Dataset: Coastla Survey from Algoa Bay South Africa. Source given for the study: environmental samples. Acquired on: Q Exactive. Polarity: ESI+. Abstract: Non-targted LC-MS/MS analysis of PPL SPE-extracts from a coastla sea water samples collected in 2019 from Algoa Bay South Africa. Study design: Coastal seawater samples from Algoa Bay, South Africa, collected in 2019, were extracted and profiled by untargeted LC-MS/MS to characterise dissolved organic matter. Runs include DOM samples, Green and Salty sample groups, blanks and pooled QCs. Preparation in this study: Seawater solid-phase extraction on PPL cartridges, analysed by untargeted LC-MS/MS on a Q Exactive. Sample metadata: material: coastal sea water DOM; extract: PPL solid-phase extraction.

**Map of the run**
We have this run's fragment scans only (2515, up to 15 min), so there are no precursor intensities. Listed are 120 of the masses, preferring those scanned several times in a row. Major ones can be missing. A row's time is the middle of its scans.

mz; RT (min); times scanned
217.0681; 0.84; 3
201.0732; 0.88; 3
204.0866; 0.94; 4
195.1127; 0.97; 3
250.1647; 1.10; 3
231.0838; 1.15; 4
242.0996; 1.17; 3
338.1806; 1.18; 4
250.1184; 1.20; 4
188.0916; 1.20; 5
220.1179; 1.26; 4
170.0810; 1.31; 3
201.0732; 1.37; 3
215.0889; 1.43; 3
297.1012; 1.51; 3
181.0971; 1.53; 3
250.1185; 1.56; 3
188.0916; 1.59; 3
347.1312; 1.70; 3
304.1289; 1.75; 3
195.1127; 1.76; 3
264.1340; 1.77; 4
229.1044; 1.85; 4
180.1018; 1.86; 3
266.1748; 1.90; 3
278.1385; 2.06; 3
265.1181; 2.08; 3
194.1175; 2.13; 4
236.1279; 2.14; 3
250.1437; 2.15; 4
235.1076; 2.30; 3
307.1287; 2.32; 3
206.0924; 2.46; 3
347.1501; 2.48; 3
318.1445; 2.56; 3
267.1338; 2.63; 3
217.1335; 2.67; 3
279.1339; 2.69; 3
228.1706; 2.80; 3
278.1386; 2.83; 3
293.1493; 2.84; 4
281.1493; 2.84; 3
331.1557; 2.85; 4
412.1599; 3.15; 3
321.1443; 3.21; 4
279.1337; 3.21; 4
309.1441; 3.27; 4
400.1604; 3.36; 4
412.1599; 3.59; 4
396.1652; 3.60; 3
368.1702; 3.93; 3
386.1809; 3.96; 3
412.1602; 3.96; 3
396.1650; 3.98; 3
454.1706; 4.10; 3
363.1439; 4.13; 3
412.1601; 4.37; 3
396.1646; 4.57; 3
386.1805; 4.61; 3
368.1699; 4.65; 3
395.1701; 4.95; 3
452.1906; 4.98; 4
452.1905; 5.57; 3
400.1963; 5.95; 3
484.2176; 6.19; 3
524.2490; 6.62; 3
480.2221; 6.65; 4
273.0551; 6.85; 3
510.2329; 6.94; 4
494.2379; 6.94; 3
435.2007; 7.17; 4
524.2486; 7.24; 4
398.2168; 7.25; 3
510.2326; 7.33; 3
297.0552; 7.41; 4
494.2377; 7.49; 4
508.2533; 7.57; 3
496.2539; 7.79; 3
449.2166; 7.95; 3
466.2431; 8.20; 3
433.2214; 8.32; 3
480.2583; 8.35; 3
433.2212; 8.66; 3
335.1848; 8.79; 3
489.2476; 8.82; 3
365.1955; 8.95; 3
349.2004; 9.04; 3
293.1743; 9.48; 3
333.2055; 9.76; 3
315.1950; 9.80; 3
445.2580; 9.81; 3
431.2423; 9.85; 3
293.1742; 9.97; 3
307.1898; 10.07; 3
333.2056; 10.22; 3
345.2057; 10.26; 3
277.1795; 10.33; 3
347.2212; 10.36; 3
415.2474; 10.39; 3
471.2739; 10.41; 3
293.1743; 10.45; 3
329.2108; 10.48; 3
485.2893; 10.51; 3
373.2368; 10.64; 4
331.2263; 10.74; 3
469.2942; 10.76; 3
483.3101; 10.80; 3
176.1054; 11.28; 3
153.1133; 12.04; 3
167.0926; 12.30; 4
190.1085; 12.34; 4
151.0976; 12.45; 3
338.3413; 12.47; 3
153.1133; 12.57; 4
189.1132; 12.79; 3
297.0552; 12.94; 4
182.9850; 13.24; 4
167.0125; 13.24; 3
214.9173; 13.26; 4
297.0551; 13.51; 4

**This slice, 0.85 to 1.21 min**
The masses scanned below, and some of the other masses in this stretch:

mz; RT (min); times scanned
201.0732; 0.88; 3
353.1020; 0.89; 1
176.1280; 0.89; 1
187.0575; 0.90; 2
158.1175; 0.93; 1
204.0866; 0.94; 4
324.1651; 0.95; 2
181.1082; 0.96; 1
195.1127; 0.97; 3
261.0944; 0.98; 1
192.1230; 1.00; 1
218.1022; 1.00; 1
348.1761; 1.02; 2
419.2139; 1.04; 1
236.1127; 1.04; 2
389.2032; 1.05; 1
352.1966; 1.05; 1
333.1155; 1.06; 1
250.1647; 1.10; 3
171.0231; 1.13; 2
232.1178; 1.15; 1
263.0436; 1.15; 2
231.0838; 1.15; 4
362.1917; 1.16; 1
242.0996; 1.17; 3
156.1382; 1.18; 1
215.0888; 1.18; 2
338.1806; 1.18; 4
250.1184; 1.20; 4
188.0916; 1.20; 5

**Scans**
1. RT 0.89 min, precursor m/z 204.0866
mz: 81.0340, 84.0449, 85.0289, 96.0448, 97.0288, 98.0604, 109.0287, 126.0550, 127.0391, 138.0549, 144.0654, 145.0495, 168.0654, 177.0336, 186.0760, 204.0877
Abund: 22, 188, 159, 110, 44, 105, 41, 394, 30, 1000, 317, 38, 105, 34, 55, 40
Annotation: Ion formula C8H14NO5+; adduct and structure open. Confidence 1.00.
Annotated peaks: 84.0449 = C4H6NO+; 85.0289 = C4H5O2+; 96.0448 = C5H6NO+; 97.0288 = C5H5O2+; 98.0604 = C5H8NO+; 109.0287 = C6H5O2+; 126.0550 = C6H8NO2+ loss of C2H6O3; 138.0549 = C7H8NO2+; 144.0654 = C6H10NO3+ loss of C2H4O2; 168.0654 = C8H10NO3+ loss of 2 H2O; 186.0760 = C8H12NO4+ loss of H2O; 204.0877 = C8H14NO5+ precursor

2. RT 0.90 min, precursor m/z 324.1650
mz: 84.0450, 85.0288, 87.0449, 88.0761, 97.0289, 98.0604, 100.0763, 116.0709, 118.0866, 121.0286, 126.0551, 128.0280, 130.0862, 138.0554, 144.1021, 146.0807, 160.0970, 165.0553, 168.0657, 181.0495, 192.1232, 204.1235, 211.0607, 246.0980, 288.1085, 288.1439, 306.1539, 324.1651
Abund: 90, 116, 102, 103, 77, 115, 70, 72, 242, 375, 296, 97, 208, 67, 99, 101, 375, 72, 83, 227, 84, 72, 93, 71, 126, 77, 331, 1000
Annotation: Likely formula C13H25NO8 ([M+H]+, ion C13H26NO8+). Confidence 0.85.
Annotated peaks: 84.0450 = C4H6NO+; 85.0288 = C4H5O2+; 87.0449 = C4H7O2+; 88.0761 = C4H10NO+; 97.0289 = C5H5O2+; 98.0604 = C5H8NO+; 100.0763 = C5H10NO+; 116.0709 = C5H10NO2+; 118.0866 = C5H12NO2+; 121.0286 = C7H5O2+; 126.0551 = C6H8NO2+; 130.0862 = C6H12NO2+; 138.0554 = C7H8NO2+; 144.1021 = C7H14NO2+; 146.0807 = C6H12NO3+; 160.0970 = C7H14NO3+; 165.0553 = C9H9O3+; 168.0657 = C8H10NO3+; 192.1232 = C8H18NO4+; 204.1235 = C9H18NO4+; 211.0607 = C10H11O5+; 246.0980 = C10H16NO6+; 288.1439 = C13H22NO6+ loss of 2 H2O; 324.1651 = C13H26NO8+ precursor

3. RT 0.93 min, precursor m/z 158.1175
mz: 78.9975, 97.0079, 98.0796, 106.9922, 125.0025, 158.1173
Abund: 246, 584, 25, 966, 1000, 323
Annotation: Best ion formula, uncertain: C8H16NO2+. Much of the strong signal is not assigned to this ion.

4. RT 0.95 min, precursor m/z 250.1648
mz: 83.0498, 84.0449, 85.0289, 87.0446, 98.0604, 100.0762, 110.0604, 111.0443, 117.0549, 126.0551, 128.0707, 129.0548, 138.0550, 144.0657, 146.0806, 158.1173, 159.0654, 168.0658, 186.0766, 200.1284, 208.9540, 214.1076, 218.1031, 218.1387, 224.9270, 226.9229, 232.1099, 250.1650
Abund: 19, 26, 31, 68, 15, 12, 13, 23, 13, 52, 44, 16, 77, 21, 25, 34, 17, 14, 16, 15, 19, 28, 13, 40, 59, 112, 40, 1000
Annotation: Losses from the precursor: CH4O to 218.1387. By mass alone: 117.0549 C5H9O3+, 100.0762 C5H10NO+, 87.0446 C4H7O2+. No confident formula. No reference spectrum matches.

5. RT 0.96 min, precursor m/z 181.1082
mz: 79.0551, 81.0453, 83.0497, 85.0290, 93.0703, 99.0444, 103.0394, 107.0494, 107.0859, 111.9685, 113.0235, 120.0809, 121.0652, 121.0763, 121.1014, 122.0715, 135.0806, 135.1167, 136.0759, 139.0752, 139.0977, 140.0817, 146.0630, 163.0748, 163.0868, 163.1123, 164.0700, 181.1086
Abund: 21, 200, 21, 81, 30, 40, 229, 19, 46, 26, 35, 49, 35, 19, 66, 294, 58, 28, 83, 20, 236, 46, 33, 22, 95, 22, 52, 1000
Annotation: [M+H]+ of C8H12N4O; a weak lead is N-[(4-amino-2-methylpyrimidin-5-yl)methyl]acetamide, CC(=O)NCc1cnc(C)nc1N or something close to it.

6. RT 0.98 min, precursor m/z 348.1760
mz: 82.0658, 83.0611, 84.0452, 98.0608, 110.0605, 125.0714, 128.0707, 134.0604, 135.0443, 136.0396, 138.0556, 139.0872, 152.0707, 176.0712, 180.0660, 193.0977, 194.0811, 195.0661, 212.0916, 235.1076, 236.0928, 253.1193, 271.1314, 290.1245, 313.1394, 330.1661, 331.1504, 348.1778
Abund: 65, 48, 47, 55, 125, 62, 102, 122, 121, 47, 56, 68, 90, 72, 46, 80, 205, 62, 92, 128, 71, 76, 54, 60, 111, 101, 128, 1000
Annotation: Best ion formula, uncertain: C14H26N3O7+. Confidence 0.88.
Annotated peaks: 82.0658 = C5H8N+; 83.0611 = C4H7N2+; 84.0452 = C4H6NO+; 98.0608 = C5H8NO+; 110.0605 = C6H8NO+; 125.0714 = C6H9N2O+; 128.0707 = C6H10NO2+; 134.0604 = C8H8NO+; 135.0443 = C8H7O2+; 136.0396 = C7H6NO2+; 138.0556 = C7H8NO2+; 139.0872 = C7H11N2O+; 152.0707 = C8H10NO2+; 176.0712 = C10H10NO2+; 180.0660 = C9H10NO3+; 212.0916 = C10H14NO4+; 235.1076 = C12H15N2O3+; 236.0928 = C12H14NO4+; 253.1193 = C12H17N2O4+; 290.1245 = C12H20NO7+ loss of C2H6N2; 313.1394 = C14H21N2O6+ loss of H2O + NH3; 330.1661 = C14H24N3O6+ loss of H2O; 331.1504 = C14H23N2O7+ loss of NH3; 348.1778 = C14H26N3O7+ precursor

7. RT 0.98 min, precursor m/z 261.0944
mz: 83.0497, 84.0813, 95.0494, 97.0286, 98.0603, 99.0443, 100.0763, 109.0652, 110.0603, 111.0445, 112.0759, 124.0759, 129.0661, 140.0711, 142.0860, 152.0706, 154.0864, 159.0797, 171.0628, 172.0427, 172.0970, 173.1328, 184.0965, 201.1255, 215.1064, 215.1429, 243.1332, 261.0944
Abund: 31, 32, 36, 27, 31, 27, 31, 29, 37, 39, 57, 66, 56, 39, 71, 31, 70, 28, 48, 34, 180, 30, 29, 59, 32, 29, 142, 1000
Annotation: By mass alone: 173.1328 C13H17+, 154.0864 C8H12NO2+, 152.0706 C8H10NO2+, 140.0711 C7H10NO2+, 129.0661 C5H9N2O2+, 124.0759 C7H10NO+, 112.0759 C6H10NO+, 111.0445 C6H7O2+, 110.0603 C6H8NO+, 109.0652 C7H9O+, 99.0443 C5H7O2+, 98.0603 C5H8NO+, 97.0286 C5H5O2+, 95.0494 C6H7O+, 84.0813 C5H10N+, 83.0497 C5H7O+. No confident formula. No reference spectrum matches.

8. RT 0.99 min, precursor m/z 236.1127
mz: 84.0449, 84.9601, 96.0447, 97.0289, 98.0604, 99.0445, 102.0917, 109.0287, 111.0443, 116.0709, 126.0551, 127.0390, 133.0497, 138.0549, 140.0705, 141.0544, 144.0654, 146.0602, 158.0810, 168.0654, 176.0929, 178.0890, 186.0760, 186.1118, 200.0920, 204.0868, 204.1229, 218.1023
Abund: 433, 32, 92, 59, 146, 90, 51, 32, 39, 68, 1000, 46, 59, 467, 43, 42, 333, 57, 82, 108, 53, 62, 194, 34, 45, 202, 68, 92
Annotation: [M+H]+ of C9H17NO6; probably Methyl 2-acetamido-2-deoxy-glucopyranoside, COC1OC(CO)C(O)C(O)C1NC(C)=O or a near isomer. Confidence 0.80. Likely class: Organooxygen compounds.
Possible structures for C9H17NO6 [M+H]+ (probability): 0.28 Methyl 2-acetamido-2-deoxy-glucopyranoside, COC1OC(CO)C(O)C(O)C1NC(C)=O; 0.04 COC1OC(CO)C(O)C(NC(C)=O)C1O; 0.03 COC1OC(C(O)CO)C(O)C1NC(C)=O; 0.65 other
Annotated peaks: 84.0449 = C4H6NO+; 96.0447 = C5H6NO+; 97.0289 = C5H5O2+; 98.0604 = C5H8NO+; 99.0445 = C5H7O2+; 102.0917 = C5H12NO+; 116.0709 = C5H10NO2+; 126.0551 = C6H8NO2+; 127.0390 = C6H7O3+; 133.0497 = C5H9O4+; 138.0549 = C7H8NO2+; 140.0705 = C7H10NO2+; 141.0544 = C7H9O3+; 144.0654 = C6H10NO3+ loss of C3H8O3; 146.0602 = C9H8NO+; 158.0810 = C7H12NO3+ loss of C2H6O3; 168.0654 = C8H10NO3+; 176.0929 = C7H14NO4+ loss of C2H4O2; 186.0760 = C8H12NO4+; 200.0920 = C9H14NO4+ loss of 2 H2O; 204.0868 = C8H14NO5+ loss of CH4O; 218.1023 = C9H16NO5+ loss of H2O

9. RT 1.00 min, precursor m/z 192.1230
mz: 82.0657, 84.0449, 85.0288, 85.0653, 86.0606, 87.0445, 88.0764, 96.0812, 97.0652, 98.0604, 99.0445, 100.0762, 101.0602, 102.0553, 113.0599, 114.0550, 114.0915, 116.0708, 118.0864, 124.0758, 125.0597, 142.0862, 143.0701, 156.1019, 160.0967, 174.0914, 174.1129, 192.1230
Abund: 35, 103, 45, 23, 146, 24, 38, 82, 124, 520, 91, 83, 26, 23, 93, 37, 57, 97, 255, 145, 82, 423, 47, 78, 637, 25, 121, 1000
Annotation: Ion formula C8H18NO4+; adduct and structure open. Confidence 1.00. Likely class: Organooxygen compounds.
Annotated peaks: 82.0657 = C5H8N+; 84.0449 = C4H6NO+; 85.0288 = C4H5O2+; 86.0606 = C4H8NO+; 88.0764 = C4H10NO+; 96.0812 = C6H10N+; 97.0652 = C6H9O+; 98.0604 = C5H8NO+; 99.0445 = C5H7O2+; 100.0762 = C5H10NO+ loss of C3H8O3; 101.0602 = C5H9O2+ loss of C3H9NO2; 113.0599 = C6H9O2+; 114.0550 = C5H8NO2+; 114.0915 = C6H12NO+ loss of C2H6O3; 116.0708 = C5H10NO2+ loss of C3H8O2; 118.0864 = C5H12NO2+ loss of C3H6O2; 124.0758 = C7H10NO+; 125.0597 = C7H9O2+; 142.0862 = C7H12NO2+; 143.0701 = C7H11O3+; 156.1019 = C8H14NO2+ loss of 2 H2O; 160.0967 = C7H14NO3+ loss of CH4O; 174.1129 = C8H16NO3+ loss of H2O; 192.1230 = C8H18NO4+ precursor

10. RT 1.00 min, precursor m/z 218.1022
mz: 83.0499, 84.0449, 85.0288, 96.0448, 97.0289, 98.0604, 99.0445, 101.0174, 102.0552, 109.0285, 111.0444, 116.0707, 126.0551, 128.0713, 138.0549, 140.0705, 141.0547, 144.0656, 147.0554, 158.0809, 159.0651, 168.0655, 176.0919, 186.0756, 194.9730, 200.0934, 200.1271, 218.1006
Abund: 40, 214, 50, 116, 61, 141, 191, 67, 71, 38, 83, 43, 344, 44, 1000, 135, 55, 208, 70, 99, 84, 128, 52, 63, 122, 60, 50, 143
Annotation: Comes out with scan 8, and the two masses fit one molecule, C9H17NO6, as [M+H]+ there and [M+H-H2O]+ here. That would make the ion C9H16NO5+.
Annotated peaks: 83.0499 = C5H7O+; 84.0449 = C4H6NO+; 85.0288 = C4H5O2+; 96.0448 = C5H6NO+; 97.0289 = C5H5O2+; 98.0604 = C5H8NO+; 99.0445 = C5H7O2+; 102.0552 = C4H8NO2+; 111.0444 = C6H7O2+; 116.0707 = C5H10NO2+; 126.0551 = C6H8NO2+ loss of C3H8O3; 128.0713 = C6H10NO2+ loss of C3H6O3; 138.0549 = C7H8NO2+; 140.0705 = C7H10NO2+ loss of C2H6O3; 141.0547 = C7H9O3+ loss of C2H7NO2; 144.0656 = C6H10NO3+ loss of C3H6O2; 158.0809 = C7H12NO3+ loss of C2H4O2; 159.0651 = C7H11O4+ loss of C2H5NO; 168.0655 = C8H10NO3+; 176.0919 = C7H14NO4+ loss of C2H2O; 186.0756 = C8H12NO4+ loss of CH4O; 218.1006 = C9H16NO5+ precursor

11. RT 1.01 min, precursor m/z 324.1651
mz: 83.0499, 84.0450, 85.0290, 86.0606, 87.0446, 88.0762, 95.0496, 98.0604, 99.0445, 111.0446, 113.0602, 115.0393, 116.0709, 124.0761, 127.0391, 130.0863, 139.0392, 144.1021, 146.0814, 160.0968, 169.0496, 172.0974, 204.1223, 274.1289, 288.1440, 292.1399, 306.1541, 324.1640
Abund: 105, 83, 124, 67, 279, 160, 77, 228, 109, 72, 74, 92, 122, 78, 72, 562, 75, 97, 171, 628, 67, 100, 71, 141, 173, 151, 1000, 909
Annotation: Losses from the precursor: CH4O to 292.1399, 2 H2O to 288.1440. By mass alone: 172.0974 C8H14NO3+, 146.0814 C6H12NO3+, 144.1021 C7H14NO2+, 130.0863 C6H12NO2+, 124.0761 C7H10NO+, 116.0709 C5H10NO2+, 115.0393 C5H7O3+, 113.0602 C6H9O2+, 111.0446 C6H7O2+, 99.0445 C5H7O2+, 98.0604 C5H8NO+, 95.0496 C6H7O+, 88.0762 C4H10NO+, 87.0446 C4H7O2+, 86.0606 C4H8NO+, 85.0290 C4H5O2+, 84.0450 C4H6NO+, 83.0499 C5H7O+. No confident formula. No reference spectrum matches.

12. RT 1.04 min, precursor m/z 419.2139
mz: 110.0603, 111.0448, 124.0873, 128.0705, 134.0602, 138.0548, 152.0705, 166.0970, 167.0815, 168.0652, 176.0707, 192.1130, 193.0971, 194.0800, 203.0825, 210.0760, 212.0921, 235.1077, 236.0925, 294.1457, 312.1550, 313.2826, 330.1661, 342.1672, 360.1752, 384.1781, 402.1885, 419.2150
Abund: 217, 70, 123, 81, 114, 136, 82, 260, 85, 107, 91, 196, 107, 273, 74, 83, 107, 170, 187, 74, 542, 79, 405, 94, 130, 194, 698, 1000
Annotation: Losses from the precursor: NH3 to 402.1885, H2O + NH3 to 384.1781. By mass alone: 124.0873 C6H10N3+, 111.0448 C6H7O2+, 110.0603 C6H8NO+. Ranked ion formulas (unconfirmed): C17H31N4O8+, score 0.43. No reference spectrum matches.

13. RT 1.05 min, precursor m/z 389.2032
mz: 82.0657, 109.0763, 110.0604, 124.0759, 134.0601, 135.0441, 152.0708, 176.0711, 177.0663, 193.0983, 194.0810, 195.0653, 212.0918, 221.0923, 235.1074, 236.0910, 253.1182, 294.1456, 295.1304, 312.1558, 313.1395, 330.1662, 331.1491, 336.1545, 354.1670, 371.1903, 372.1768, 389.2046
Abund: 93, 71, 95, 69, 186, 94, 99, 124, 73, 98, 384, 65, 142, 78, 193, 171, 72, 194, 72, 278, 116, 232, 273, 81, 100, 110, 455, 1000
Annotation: Best ion formula, uncertain: C16H29N4O7+. Another ion of the same compound would help confirm this. Confidence 0.80.
Annotated peaks: 82.0657 = C5H8N+; 109.0763 = C6H9N2+; 110.0604 = C6H8NO+; 124.0759 = C7H10NO+; 134.0601 = C8H8NO+; 135.0441 = C8H7O2+; 152.0708 = C8H10NO2+; 176.0711 = C10H10NO2+; 177.0663 = C9H9N2O2+; 193.0983 = C10H13N2O2+; 194.0810 = C10H12NO3+; 195.0653 = C10H11O4+; 212.0918 = C10H14NO4+; 253.1182 = C12H17N2O4+; 294.1456 = C14H20N3O4+; 295.1304 = C14H19N2O5+; 312.1558 = C14H22N3O5+ loss of C2H7NO2; 313.1395 = C14H21N2O6+ loss of C2H8N2O; 330.1662 = C14H24N3O6+ loss of C2H5NO; 354.1670 = C16H24N3O6+ loss of H2O + NH3; 372.1768 = C16H26N3O7+ loss of NH3; 389.2046 = C16H29N4O7+ precursor

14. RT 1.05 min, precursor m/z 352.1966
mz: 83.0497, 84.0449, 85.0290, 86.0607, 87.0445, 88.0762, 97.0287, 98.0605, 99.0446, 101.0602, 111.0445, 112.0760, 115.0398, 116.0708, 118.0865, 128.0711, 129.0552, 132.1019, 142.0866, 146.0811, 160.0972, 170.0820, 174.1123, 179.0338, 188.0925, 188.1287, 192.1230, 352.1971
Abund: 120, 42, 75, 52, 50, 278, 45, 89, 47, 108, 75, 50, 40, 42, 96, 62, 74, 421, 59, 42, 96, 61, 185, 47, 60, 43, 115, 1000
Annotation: Best ion formula, uncertain: C15H30NO8+. Confidence 0.57.
Annotated peaks: 83.0497 = C5H7O+; 84.0449 = C4H6NO+; 85.0290 = C4H5O2+; 86.0607 = C4H8NO+; 87.0445 = C4H7O2+; 88.0762 = C4H10NO+; 97.0287 = C5H5O2+; 98.0605 = C5H8NO+; 99.0446 = C5H7O2+; 101.0602 = C5H9O2+; 111.0445 = C6H7O2+; 112.0760 = C6H10NO+; 115.0398 = C5H7O3+; 116.0708 = C5H10NO2+; 118.0865 = C5H12NO2+; 128.0711 = C6H10NO2+; 129.0552 = C6H9O3+; 132.1019 = C6H14NO2+; 142.0866 = C7H12NO2+; 146.0811 = C6H12NO3+; 160.0972 = C7H14NO3+; 170.0820 = C8H12NO3+; 174.1123 = C8H16NO3+; 179.0338 = C9H7O4+; 188.0925 = C8H14NO4+; 188.1287 = C9H18NO3+; 192.1230 = C8H18NO4+; 352.1971 = C15H30NO8+ precursor

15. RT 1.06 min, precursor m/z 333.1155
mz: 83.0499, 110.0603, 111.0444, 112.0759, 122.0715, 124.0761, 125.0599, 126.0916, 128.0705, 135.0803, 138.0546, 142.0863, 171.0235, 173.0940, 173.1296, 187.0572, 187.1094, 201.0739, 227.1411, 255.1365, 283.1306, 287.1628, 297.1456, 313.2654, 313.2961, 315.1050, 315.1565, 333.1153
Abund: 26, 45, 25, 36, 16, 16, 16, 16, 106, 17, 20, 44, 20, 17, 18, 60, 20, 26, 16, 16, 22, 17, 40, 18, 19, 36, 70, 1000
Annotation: Losses from the precursor: H2O to 315.1050, C5H8O4 to 201.0739, C6H10O4 to 187.0572. By mass alone: 142.0863 C7H12NO2+, 128.0705 C6H10NO2+, 126.0916 C7H12NO+, 125.0599 C7H9O2+, 124.0761 C7H10NO+, 122.0715 C6H8N3+, 112.0759 C6H10NO+, 111.0444 C6H7O2+, 110.0603 C6H8NO+, 83.0499 C5H7O+. No confident formula. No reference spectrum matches.

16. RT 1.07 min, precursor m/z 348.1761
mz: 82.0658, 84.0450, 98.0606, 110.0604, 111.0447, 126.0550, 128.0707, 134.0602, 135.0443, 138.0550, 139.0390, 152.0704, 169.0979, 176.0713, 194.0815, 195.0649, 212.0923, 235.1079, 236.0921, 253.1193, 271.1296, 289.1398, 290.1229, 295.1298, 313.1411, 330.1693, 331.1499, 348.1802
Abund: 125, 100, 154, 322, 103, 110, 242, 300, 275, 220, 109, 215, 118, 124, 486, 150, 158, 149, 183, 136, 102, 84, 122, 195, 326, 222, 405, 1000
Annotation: Losses from the precursor: NH3 to 331.1499, H2O + NH3 to 313.1411. Ranked ion formulas (unconfirmed): C14H26N3O7+, score 0.91. Top candidate: [M+H]+ of C14H25N3O7. If C14H26N3O7+: fragment formulas: 331.1499 C14H23N2O7+, 313.1411 C14H21N2O6+, 295.1298 C14H19N2O5+, 289.1398 C12H21N2O6+, 271.1296 C12H19N2O5+, 253.1193 C12H17N2O4+, 236.0921 C12H14NO4+, 235.1079 C12H15N2O3+, 212.0923 C10H14NO4+, 176.0713 C10H10NO2+, 169.0979 C8H13N2O2+, 152.0704 C8H10NO2+, 139.0390 C7H7O3+, 138.0550 C7H8NO2+, 135.0443 C8H7O2+, 134.0602 C8H8NO+, 128.0707 C6H10NO2+, 126.0550 C6H8NO2+, 111.0447 C6H7O2+, 110.0604 C6H8NO+, 98.0606 C5H8NO+, 84.0450 C4H6NO+, 82.0658 C5H8N+. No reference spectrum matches.

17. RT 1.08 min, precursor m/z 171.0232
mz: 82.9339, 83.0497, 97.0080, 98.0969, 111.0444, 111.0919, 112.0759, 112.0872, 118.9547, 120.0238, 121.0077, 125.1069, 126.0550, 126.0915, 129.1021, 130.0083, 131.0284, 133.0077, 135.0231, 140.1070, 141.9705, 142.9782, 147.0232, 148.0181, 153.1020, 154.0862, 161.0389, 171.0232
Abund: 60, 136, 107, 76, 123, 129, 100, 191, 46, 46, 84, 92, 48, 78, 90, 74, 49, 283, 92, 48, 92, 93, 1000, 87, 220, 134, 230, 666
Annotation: By mass alone: 111.0444 C6H7O2+, 83.0497 C5H7O+. No confident formula. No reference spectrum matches.

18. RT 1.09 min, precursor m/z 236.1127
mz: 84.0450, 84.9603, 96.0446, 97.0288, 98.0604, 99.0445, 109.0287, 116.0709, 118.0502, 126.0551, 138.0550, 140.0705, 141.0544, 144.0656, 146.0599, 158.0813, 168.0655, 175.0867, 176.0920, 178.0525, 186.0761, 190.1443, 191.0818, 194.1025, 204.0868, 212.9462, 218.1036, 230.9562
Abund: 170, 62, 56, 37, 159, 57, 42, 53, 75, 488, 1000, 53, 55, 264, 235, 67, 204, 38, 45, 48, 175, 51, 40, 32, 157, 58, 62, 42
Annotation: [M+H]+ of C9H17NO6; probably Methyl 2-acetamido-2-deoxy-glucopyranoside, COC1OC(CO)C(O)C(O)C1NC(C)=O or a near isomer. Confidence 0.75. Likely class: Organooxygen compounds.
Annotated peaks: 84.0450 = C4H6NO+; 96.0446 = C5H6NO+; 98.0604 = C5H8NO+; 99.0445 = C5H7O2+; 109.0287 = C6H5O2+; 116.0709 = C5H10NO2+; 118.0502 = C4H8NO3+; 126.0551 = C6H8NO2+; 138.0550 = C7H8NO2+; 140.0705 = C7H10NO2+; 141.0544 = C7H9O3+; 144.0656 = C6H10NO3+ loss of C3H8O3; 146.0599 = C9H8NO+; 158.0813 = C7H12NO3+ loss of C2H6O3; 168.0655 = C8H10NO3+; 176.0920 = C7H14NO4+ loss of C2H4O2; 186.0761 = C8H12NO4+; 204.0868 = C8H14NO5+ loss of CH4O; 218.1036 = C9H16NO5+ loss of H2O

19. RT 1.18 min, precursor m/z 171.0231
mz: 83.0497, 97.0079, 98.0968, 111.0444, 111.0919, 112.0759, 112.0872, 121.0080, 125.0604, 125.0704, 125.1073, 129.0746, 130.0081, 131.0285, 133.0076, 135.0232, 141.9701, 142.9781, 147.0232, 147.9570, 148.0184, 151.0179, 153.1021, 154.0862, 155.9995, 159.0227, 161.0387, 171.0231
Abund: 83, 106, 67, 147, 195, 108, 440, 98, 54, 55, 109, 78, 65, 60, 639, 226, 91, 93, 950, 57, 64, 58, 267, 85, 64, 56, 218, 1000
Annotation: By mass alone: 111.0444 C6H7O2+, 83.0497 C5H7O+. No confident formula. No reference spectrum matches.

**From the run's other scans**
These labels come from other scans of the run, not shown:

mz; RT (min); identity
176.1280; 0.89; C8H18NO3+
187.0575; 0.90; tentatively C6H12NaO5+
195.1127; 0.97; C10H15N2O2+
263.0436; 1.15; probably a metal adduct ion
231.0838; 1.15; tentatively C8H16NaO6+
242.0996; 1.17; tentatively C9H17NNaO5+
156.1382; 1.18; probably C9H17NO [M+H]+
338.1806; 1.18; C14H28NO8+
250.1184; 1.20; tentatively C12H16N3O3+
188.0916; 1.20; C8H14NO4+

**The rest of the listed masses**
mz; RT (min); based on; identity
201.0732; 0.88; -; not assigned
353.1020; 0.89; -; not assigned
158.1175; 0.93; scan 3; tentatively C8H16NO2+ (the spectrum may be mixed)
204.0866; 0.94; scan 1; C8H14NO5+
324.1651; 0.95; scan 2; probably C13H25NO8 [M+H]+
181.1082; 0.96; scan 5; tentatively N-[(4-amino-2-methylpyrimidin-5-yl)methyl]acetamide or an isomer, C8H12N4O [M+H]+
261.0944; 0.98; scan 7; not assigned
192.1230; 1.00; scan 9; C8H18NO4+
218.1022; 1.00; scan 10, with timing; probably [M+H-H2O]+ of the molecule that gives 236.1127 (likely Methyl 2-acetamido-2-deoxy-glucopyranoside or an isomer)
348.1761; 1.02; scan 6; tentatively C14H26N3O7+
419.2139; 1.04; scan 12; not assigned
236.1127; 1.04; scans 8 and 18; likely Methyl 2-acetamido-2-deoxy-glucopyranoside or an isomer, C9H17NO6 [M+H]+
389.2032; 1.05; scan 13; tentatively C16H29N4O7+
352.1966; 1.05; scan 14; tentatively C15H30NO8+
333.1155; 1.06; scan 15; not assigned
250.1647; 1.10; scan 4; not assigned
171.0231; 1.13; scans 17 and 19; not assigned
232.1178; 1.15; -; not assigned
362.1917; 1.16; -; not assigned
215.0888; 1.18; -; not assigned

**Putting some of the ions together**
- At 1.04 min, 2 masses probably come from one molecule, likely Methyl 2-acetamido-2-deoxy-glucopyranoside or an isomer (C9H17NO6): 236.1127 [M+H]+ and 218.1022 [M+H-H2O]+.